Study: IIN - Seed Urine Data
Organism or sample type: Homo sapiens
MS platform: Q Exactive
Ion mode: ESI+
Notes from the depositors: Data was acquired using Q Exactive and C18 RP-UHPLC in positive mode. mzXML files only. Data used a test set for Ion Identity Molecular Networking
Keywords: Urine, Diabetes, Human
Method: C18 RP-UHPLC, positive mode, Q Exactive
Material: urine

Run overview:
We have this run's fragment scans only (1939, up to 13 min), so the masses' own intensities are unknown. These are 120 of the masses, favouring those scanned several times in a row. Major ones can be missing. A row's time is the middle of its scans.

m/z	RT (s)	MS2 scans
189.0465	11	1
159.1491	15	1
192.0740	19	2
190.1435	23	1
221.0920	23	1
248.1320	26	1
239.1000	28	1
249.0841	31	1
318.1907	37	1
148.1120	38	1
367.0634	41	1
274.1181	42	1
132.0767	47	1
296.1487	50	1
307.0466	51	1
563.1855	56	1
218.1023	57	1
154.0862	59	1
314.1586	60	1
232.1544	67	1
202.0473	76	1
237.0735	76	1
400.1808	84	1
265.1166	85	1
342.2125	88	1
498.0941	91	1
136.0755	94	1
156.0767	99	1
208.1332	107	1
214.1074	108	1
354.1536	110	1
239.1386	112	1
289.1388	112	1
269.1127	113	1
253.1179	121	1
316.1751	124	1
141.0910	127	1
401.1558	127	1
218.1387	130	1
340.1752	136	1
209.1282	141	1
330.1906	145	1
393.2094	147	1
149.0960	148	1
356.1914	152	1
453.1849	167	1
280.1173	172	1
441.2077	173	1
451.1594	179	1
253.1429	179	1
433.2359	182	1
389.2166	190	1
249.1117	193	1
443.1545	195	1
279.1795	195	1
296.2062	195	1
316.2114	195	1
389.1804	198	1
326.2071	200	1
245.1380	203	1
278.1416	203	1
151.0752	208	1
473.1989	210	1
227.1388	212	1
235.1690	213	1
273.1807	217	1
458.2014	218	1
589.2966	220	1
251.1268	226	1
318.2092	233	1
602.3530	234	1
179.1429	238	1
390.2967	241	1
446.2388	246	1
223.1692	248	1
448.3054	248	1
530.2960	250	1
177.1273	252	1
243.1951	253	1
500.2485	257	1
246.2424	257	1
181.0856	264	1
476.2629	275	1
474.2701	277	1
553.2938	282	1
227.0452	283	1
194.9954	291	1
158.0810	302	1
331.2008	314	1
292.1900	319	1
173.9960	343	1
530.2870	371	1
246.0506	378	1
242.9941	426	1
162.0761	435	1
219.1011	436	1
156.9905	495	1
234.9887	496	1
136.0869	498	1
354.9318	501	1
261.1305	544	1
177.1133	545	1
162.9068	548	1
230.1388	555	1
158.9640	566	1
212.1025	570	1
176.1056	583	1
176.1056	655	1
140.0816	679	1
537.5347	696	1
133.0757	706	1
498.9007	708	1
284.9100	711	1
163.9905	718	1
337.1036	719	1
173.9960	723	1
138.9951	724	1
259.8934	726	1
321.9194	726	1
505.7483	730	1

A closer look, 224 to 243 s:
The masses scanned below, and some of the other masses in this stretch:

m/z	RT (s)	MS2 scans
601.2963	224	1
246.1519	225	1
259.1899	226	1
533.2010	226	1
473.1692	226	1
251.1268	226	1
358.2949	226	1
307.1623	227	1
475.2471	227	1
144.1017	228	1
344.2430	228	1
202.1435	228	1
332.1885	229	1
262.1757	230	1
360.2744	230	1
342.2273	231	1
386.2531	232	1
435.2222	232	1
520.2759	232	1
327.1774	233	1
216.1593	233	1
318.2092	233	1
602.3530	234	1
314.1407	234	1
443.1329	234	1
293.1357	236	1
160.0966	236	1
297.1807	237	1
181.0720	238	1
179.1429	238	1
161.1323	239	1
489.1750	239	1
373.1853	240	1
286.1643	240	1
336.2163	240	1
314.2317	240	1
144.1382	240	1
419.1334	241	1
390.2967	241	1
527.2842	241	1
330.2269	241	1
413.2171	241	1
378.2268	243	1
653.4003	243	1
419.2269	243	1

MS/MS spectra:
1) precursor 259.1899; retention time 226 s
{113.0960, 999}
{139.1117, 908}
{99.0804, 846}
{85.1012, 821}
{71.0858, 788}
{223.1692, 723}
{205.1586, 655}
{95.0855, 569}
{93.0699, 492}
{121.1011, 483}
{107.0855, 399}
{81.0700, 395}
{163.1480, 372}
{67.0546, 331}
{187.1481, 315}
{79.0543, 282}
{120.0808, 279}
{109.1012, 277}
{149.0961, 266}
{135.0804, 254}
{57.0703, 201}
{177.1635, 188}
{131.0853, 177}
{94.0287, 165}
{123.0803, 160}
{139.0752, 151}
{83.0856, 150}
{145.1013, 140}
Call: Formula only (level 4): C14H26O4, [M+H]+.
Peak assignments: 223.1692 C14H23O2+; 205.1586 C14H21O+; 187.1481 C14H19+; 177.1635 C13H21+; 163.1480 C12H19+; 145.1013 C11H13+; 139.1117 C9H15O+; 139.0752 C8H11O2+; 135.0804 C9H11O+; 131.0853 C10H11+; 123.0803 C8H11O+; 121.1011 C9H13+; 113.0960 C7H13O+; 109.1012 C8H13+; 107.0855 C8H11+; 99.0804 C6H11O+; 95.0855 C7H11+; 93.0699 C7H9+; 85.1012 C6H13+; 83.0856 C6H11+; 81.0700 C6H9+; 79.0543 C6H7+; 71.0858 C5H11+; 67.0546 C5H7+; 57.0703 C4H9+

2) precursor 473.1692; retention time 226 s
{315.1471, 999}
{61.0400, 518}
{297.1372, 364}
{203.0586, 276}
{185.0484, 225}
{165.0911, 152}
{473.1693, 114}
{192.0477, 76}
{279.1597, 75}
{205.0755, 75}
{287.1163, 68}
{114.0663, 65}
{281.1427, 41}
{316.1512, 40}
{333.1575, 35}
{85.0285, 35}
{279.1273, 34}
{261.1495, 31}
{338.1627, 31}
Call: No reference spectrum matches. Formula: undetermined. Mass differences fit C6H8O6 to 297.1372. Low-mass fragments fit 114.0663 C4H8N3O+.

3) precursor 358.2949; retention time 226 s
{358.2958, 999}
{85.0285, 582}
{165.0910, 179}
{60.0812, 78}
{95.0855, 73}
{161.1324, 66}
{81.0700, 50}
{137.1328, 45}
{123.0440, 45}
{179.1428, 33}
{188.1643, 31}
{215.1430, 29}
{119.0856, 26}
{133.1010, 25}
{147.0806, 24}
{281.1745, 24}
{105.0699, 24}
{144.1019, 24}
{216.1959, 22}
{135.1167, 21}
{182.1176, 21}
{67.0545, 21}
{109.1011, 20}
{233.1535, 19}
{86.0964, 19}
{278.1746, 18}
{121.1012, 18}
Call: The ion is C20H40NO4+. (p = 0.97). Class: Fatty Acyls.
Peak assignments: 358.2958 C20H40NO4+ (precursor); 188.1643 C10H22NO2+; 179.1428 C12H19O+; 165.0910 C10H13O2+; 161.1324 C12H17+; 147.0806 C10H11O+; 144.1019 C7H14NO2+; 137.1328 C10H17+; 133.1010 C10H13+; 123.0440 C7H7O2+; 119.0856 C9H11+; 105.0699 C8H9+; 95.0855 C7H11+; 85.0285 C4H5O2+; 81.0700 C6H9+; 60.0812 C3H10N+

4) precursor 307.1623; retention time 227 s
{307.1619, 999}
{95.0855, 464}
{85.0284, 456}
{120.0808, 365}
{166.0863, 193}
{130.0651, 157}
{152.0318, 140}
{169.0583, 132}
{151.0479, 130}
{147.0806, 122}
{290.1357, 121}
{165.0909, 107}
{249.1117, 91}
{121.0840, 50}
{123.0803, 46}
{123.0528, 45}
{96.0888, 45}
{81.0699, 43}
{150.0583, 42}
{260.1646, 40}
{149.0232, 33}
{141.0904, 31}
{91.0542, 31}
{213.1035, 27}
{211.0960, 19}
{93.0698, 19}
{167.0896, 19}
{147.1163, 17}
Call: Likely formula C14H24N2O4 ([M+Na]+, ion C14H24N2NaO4+). (p = 0.91).
Peak assignments: 307.1619 C14H24N2NaO4+ (precursor); 290.1357 C14H21NNaO4+; 211.0960 C11H15O4+; 169.0583 C5H10N2NaO3+; 166.0863 C9H12NO2+; 165.0909 C10H13O2+; 152.0318 C5H7NNaO3+; 151.0479 C5H8N2NaO2+; 149.0232 C8H5O3+; 147.0806 C10H11O+; 141.0904 C8H13O2+; 130.0651 C9H8N+; 123.0803 C8H11O+; 123.0528 C4H8N2NaO+; 120.0808 C8H10N+; 95.0855 C7H11+; 93.0698 C7H9+; 91.0542 C7H7+; 85.0284 C4H5O2+; 81.0699 C6H9+

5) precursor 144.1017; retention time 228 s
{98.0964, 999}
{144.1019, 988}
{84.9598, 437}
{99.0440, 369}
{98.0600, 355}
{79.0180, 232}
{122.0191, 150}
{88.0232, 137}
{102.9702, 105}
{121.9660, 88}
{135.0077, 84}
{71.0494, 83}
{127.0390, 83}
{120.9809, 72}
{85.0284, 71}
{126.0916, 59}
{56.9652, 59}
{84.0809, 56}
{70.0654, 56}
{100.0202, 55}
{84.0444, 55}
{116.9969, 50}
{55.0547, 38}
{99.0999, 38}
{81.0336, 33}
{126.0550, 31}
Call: The ion is C7H14NO2+. (p = 1.00).
Peak assignments: 144.1019 C7H14NO2+ (precursor); 126.0916 C7H12NO+; 99.0440 C5H7O2+; 98.0964 C6H12N+; 98.0600 C5H8NO+; 85.0284 C4H5O2+; 84.0809 C5H10N+; 84.0444 C4H6NO+; 79.0180 C5H3O+; 71.0494 C4H7O+; 70.0654 C4H8N+

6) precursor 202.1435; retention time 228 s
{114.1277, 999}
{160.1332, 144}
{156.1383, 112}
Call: The ion is C10H20NO3+. (p = 1.00). Class: Carboxylic acids and derivatives.
Peak assignments: 160.1332 C8H18NO2+; 156.1383 C9H18NO+; 114.1277 C7H16N+

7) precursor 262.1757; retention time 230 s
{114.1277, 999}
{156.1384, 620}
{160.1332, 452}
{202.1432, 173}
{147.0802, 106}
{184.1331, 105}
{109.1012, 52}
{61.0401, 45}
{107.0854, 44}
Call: Formula only (level 4): ion C11H24N3O4+; adduct uncertain.
Peak assignments: 202.1432 C10H20NO3+; 184.1331 C10H18NO2+; 160.1332 C8H18NO2+; 156.1384 C9H18NO+; 147.0802 C10H11O+; 114.1277 C7H16N+; 109.1012 C8H13+; 107.0854 C8H11+

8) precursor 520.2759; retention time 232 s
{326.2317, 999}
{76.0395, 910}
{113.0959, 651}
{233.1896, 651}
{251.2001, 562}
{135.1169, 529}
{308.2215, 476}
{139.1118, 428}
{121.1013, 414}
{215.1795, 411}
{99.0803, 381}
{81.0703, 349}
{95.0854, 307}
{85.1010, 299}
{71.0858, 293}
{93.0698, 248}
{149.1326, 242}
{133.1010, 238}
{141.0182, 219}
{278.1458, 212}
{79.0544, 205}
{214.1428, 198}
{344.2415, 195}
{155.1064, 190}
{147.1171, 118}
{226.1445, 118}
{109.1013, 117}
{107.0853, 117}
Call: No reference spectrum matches. Formula candidates: C24H42NO11+ 0.42. Low-mass fragments fit 155.1064 C9H15O2+, 149.1326 C11H17+, 147.1171 C11H15+, 141.0182 C6H5O4+, 139.1118 C9H15O+, 135.1169 C10H15+, 133.1010 C10H13+, 121.1013 C9H13+, 113.0959 C7H13O+, 109.1013 C8H13+, 107.0853 C8H11+, 99.0803 C6H11O+, 95.0854 C7H11+, 93.0698 C7H9+, 85.1010 C6H13+, 81.0703 C6H9+, 79.0544 C6H7+, 76.0395 C2H6NO2+, 71.0858 C5H11+.

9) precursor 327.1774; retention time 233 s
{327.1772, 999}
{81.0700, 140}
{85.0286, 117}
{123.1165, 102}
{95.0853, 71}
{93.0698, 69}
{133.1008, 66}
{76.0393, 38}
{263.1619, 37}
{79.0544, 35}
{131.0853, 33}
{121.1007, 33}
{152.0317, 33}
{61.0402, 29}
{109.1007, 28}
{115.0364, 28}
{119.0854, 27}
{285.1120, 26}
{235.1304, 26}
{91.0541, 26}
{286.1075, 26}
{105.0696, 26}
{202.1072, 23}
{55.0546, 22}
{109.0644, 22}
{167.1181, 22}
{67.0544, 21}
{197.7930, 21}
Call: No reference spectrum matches. Formula candidates: C13H23N6O4+ 0.27. Mass differences fit CH2O2 + H2O to 263.1619. Low-mass fragments fit 167.1181 C9H15N2O+, 133.1008 C10H13+, 131.0853 C10H11+, 123.1165 C9H15+, 121.1007 C9H13+, 119.0854 C9H11+, 109.1007 C8H13+, 109.0644 C7H9O+, 105.0696 C8H9+, 95.0853 C7H11+, 93.0698 C7H9+, 91.0541 C7H7+, 85.0286 C4H5O2+, 81.0700 C6H9+, 79.0544 C6H7+, 76.0393 C2H6NO2+, 67.0544 C5H7+, 55.0546 C4H7+.

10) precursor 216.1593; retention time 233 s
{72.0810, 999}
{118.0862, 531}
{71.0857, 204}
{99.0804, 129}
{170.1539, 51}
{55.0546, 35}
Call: Likely formula C11H21NO3 ([M+H]+, ion C11H22NO3+). (p = 0.99). Class: Carboxylic acids and derivatives.
Peak assignments: 170.1539 C10H20NO+; 118.0862 C5H12NO2+; 99.0804 C6H11O+; 72.0810 C4H10N+; 71.0857 C5H11+

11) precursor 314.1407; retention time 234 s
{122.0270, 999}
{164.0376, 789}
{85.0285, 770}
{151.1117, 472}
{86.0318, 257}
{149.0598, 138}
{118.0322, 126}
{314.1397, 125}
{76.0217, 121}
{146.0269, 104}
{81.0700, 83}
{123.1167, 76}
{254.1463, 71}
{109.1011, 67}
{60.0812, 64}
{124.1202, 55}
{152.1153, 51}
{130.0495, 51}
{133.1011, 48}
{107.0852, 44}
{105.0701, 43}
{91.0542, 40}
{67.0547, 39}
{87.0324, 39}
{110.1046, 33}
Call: Best ion formula, uncertain: C13H25NNaO4S+. Another ion of the same compound would help confirm this. (p = 0.68).
Peak assignments: 314.1397 C13H25NNaO4S+ (precursor); 164.0376 C5H10NO3S+; 151.1117 C10H15O+; 149.0598 C9H9O2+; 146.0269 C5H8NO2S+; 133.1011 C10H13+; 130.0495 C5H8NO3+; 123.1167 C9H15+; 122.0270 C3H8NO2S+; 118.0322 C4H8NOS+; 109.1011 C8H13+; 107.0852 C8H11+; 105.0701 C8H9+; 91.0542 C7H7+; 85.0285 C4H5O2+; 81.0700 C6H9+; 76.0217 C2H6NS+; 60.0812 C3H10N+

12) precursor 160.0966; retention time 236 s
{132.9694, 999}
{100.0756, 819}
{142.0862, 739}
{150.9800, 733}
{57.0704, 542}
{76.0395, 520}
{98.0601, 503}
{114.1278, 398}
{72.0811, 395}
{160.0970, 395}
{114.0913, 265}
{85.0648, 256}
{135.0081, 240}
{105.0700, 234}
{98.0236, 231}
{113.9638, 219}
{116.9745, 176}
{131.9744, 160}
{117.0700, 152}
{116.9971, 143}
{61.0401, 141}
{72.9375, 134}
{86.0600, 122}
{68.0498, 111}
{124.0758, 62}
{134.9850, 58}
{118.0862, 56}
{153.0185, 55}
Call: Likely formula C7H13NO3 ([M+H]+, ion C7H14NO3+). (p = 0.98).
Peak assignments: 160.0970 C7H14NO3+ (precursor); 142.0862 C7H12NO2+; 124.0758 C7H10NO+; 118.0862 C5H12NO2+; 114.0913 C6H12NO+; 100.0756 C5H10NO+; 98.0601 C5H8NO+; 98.0236 C4H4NO2+; 86.0600 C4H8NO+; 85.0648 C5H9O+; 76.0395 C2H6NO2+; 72.0811 C4H10N+; 68.0498 C4H6N+; 57.0704 C4H9+
Ranked candidates for C7H13NO3 [M+H]+: Gly-C5:0, CCCCC(=O)NCC(=O)O: 7%; Isovalerylglycine, CC(C)CC(=O)NCC(=O)O: 4%; 2-methylbutyrylglycine, CCC(C)C(=O)NCC(=O)O: 3%; something else: 86%

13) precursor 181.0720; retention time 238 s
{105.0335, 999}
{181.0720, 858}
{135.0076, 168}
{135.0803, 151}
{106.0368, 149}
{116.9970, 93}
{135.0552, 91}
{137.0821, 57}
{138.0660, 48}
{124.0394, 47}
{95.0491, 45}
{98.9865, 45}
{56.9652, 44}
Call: Likely formula C7H8N4O2 ([M+H]+, ion C7H9N4O2+).

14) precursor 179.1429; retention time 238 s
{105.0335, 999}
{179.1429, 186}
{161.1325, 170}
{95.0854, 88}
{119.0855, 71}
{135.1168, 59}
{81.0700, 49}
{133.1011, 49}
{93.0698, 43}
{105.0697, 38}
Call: The ion is C12H19O+. Much of the strong signal is not assigned to this ion.

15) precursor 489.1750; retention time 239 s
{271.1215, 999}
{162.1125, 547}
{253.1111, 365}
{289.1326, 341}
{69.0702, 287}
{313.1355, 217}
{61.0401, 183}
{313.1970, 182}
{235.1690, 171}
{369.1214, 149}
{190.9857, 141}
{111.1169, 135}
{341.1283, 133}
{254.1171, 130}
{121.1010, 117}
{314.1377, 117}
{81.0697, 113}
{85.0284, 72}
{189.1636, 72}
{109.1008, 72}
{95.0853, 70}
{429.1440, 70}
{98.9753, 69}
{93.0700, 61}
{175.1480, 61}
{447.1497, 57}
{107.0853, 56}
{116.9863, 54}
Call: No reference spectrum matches. Formula: undetermined. Low-mass fragments fit 162.1125 C7H16NO3+, 121.1010 C9H13+, 111.1169 C8H15+, 109.1008 C8H13+, 107.0853 C8H11+, 95.0853 C7H11+, 93.0700 C7H9+, 85.0284 C4H5O2+, 81.0697 C6H9+, 69.0702 C5H9+.

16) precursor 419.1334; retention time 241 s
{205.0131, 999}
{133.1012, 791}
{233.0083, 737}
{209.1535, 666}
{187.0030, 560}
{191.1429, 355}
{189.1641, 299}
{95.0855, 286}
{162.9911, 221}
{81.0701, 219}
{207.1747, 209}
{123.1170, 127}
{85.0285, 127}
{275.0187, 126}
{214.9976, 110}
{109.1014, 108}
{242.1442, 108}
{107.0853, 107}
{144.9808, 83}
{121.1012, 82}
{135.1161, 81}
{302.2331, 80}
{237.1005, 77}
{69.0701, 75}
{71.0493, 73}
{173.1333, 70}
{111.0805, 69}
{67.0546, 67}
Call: Best ion formula, uncertain: C21H23O9+. (p = 0.59).
Peak assignments: 275.0187 C13H7O7+; 191.1429 C13H19O+; 173.1333 C13H17+; 135.1161 C10H15+; 133.1012 C10H13+; 123.1170 C9H15+; 121.1012 C9H13+; 111.0805 C7H11O+; 109.1014 C8H13+; 107.0853 C8H11+; 95.0855 C7H11+; 85.0285 C4H5O2+; 81.0701 C6H9+; 71.0493 C4H7O+; 69.0701 C5H9+; 67.0546 C5H7+

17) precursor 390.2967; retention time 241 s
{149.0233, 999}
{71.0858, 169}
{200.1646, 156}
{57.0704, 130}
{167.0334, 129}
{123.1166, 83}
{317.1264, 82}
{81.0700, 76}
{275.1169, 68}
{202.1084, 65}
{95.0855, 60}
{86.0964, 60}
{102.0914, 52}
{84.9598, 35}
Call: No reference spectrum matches. Formula: undetermined. Low-mass fragments fit 123.1166 C9H15+, 102.0914 C5H12NO+, 95.0855 C7H11+, 86.0964 C5H12N+, 81.0700 C6H9+, 71.0858 C5H11+, 57.0704 C4H9+.

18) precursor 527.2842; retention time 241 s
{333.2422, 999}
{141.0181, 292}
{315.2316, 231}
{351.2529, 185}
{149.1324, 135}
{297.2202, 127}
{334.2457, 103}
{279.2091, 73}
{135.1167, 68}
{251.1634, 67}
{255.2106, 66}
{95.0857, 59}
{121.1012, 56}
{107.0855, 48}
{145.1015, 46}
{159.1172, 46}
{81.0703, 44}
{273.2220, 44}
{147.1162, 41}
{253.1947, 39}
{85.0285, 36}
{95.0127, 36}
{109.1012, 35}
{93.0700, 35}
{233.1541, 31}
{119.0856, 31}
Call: Likely formula C27H42O10 ([M+H]+, ion C27H43O10+). (p = 0.95).
Peak assignments: 351.2529 C21H35O4+; 333.2422 C21H33O3+; 315.2316 C21H31O2+; 297.2202 C21H29O+; 273.2220 C19H29O+; 255.2106 C19H27+; 251.1634 C15H23O3+; 159.1172 C12H15+; 149.1324 C11H17+; 147.1162 C11H15+; 145.1015 C11H13+; 141.0181 C6H5O4+; 135.1167 C10H15+; 121.1012 C9H13+; 107.0855 C8H11+; 95.0857 C7H11+; 81.0703 C6H9+
Ranked candidates for C27H42O10 [M+H]+: CC12CC(=O)C3C(CCC4CC(OC5OC(C(=O)O)C(O)C(O)C5O)CCC43C)C1CCC2C(O)CO: 8%; CC12CCC(O)CC1CCC1C2CCC2(C)C1CCC2(O)C(=O)COC1OC(C(=O)O)C(O)C(O)C1O: 4%; something else: 88%

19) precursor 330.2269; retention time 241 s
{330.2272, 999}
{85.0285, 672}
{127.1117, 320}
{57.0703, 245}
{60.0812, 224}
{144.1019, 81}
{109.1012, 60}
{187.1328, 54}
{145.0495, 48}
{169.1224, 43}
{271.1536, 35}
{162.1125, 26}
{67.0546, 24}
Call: CAR 10:1;O, C17H31NO5, [M+H]+; acylcarnitine by its class-specific fragments. The places of the oxygens and of any double bond are not determined.
Peak assignments: 330.2272 C17H32NO5+ (precursor); 271.1536 C14H23O5+; 187.1328 C10H19O3+; 169.1224 C10H17O2+; 145.0495 C6H9O4+; 144.1019 C7H14NO2+; 127.1117 C8H15O+; 109.1012 C8H13+; 85.0285 C4H5O2+; 60.0812 C3H10N+; 57.0703 C4H9+

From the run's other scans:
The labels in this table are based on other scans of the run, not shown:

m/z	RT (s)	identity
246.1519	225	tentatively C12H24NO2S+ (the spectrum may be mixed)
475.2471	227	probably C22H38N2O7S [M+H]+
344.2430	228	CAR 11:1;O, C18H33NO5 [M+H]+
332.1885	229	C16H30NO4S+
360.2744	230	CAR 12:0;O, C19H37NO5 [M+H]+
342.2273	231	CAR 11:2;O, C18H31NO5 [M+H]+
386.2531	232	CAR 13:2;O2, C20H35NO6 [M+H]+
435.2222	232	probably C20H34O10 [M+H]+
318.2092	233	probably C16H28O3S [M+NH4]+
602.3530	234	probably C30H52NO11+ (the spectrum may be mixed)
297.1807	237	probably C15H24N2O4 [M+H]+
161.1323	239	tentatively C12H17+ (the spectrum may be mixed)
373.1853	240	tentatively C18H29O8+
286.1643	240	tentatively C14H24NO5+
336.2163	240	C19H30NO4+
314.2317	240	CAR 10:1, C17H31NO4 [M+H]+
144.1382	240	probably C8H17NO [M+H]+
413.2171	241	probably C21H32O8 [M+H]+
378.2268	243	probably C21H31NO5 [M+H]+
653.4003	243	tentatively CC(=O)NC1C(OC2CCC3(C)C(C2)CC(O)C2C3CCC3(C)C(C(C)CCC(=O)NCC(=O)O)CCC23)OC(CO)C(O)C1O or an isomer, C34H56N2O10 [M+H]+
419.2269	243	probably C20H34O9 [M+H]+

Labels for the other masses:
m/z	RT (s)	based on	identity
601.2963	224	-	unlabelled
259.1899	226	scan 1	probably C14H26O4 [M+H]+
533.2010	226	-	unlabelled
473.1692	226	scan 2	unlabelled
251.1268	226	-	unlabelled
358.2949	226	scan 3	C20H40NO4+
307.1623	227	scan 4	probably C14H24N2O4 [M+Na]+
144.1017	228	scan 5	C7H14NO2+
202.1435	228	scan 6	C10H20NO3+
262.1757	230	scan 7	C11H24N3O4+
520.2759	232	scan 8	unlabelled
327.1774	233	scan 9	unlabelled
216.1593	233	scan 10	probably C11H21NO3 [M+H]+
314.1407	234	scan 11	tentatively C13H25NNaO4S+
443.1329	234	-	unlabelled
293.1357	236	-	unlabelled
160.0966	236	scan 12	probably C7H13NO3 [M+H]+
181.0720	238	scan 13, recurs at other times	probably C7H8N4O2 [M+H]+ (perhaps background, or a peak's tail)
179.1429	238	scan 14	probably C12H19O+ (the spectrum may be mixed)
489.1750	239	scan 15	unlabelled
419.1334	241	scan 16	tentatively C21H23O9+
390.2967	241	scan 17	unlabelled
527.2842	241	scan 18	probably C27H42O10 [M+H]+
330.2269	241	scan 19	CAR 10:1;O, C17H31NO5 [M+H]+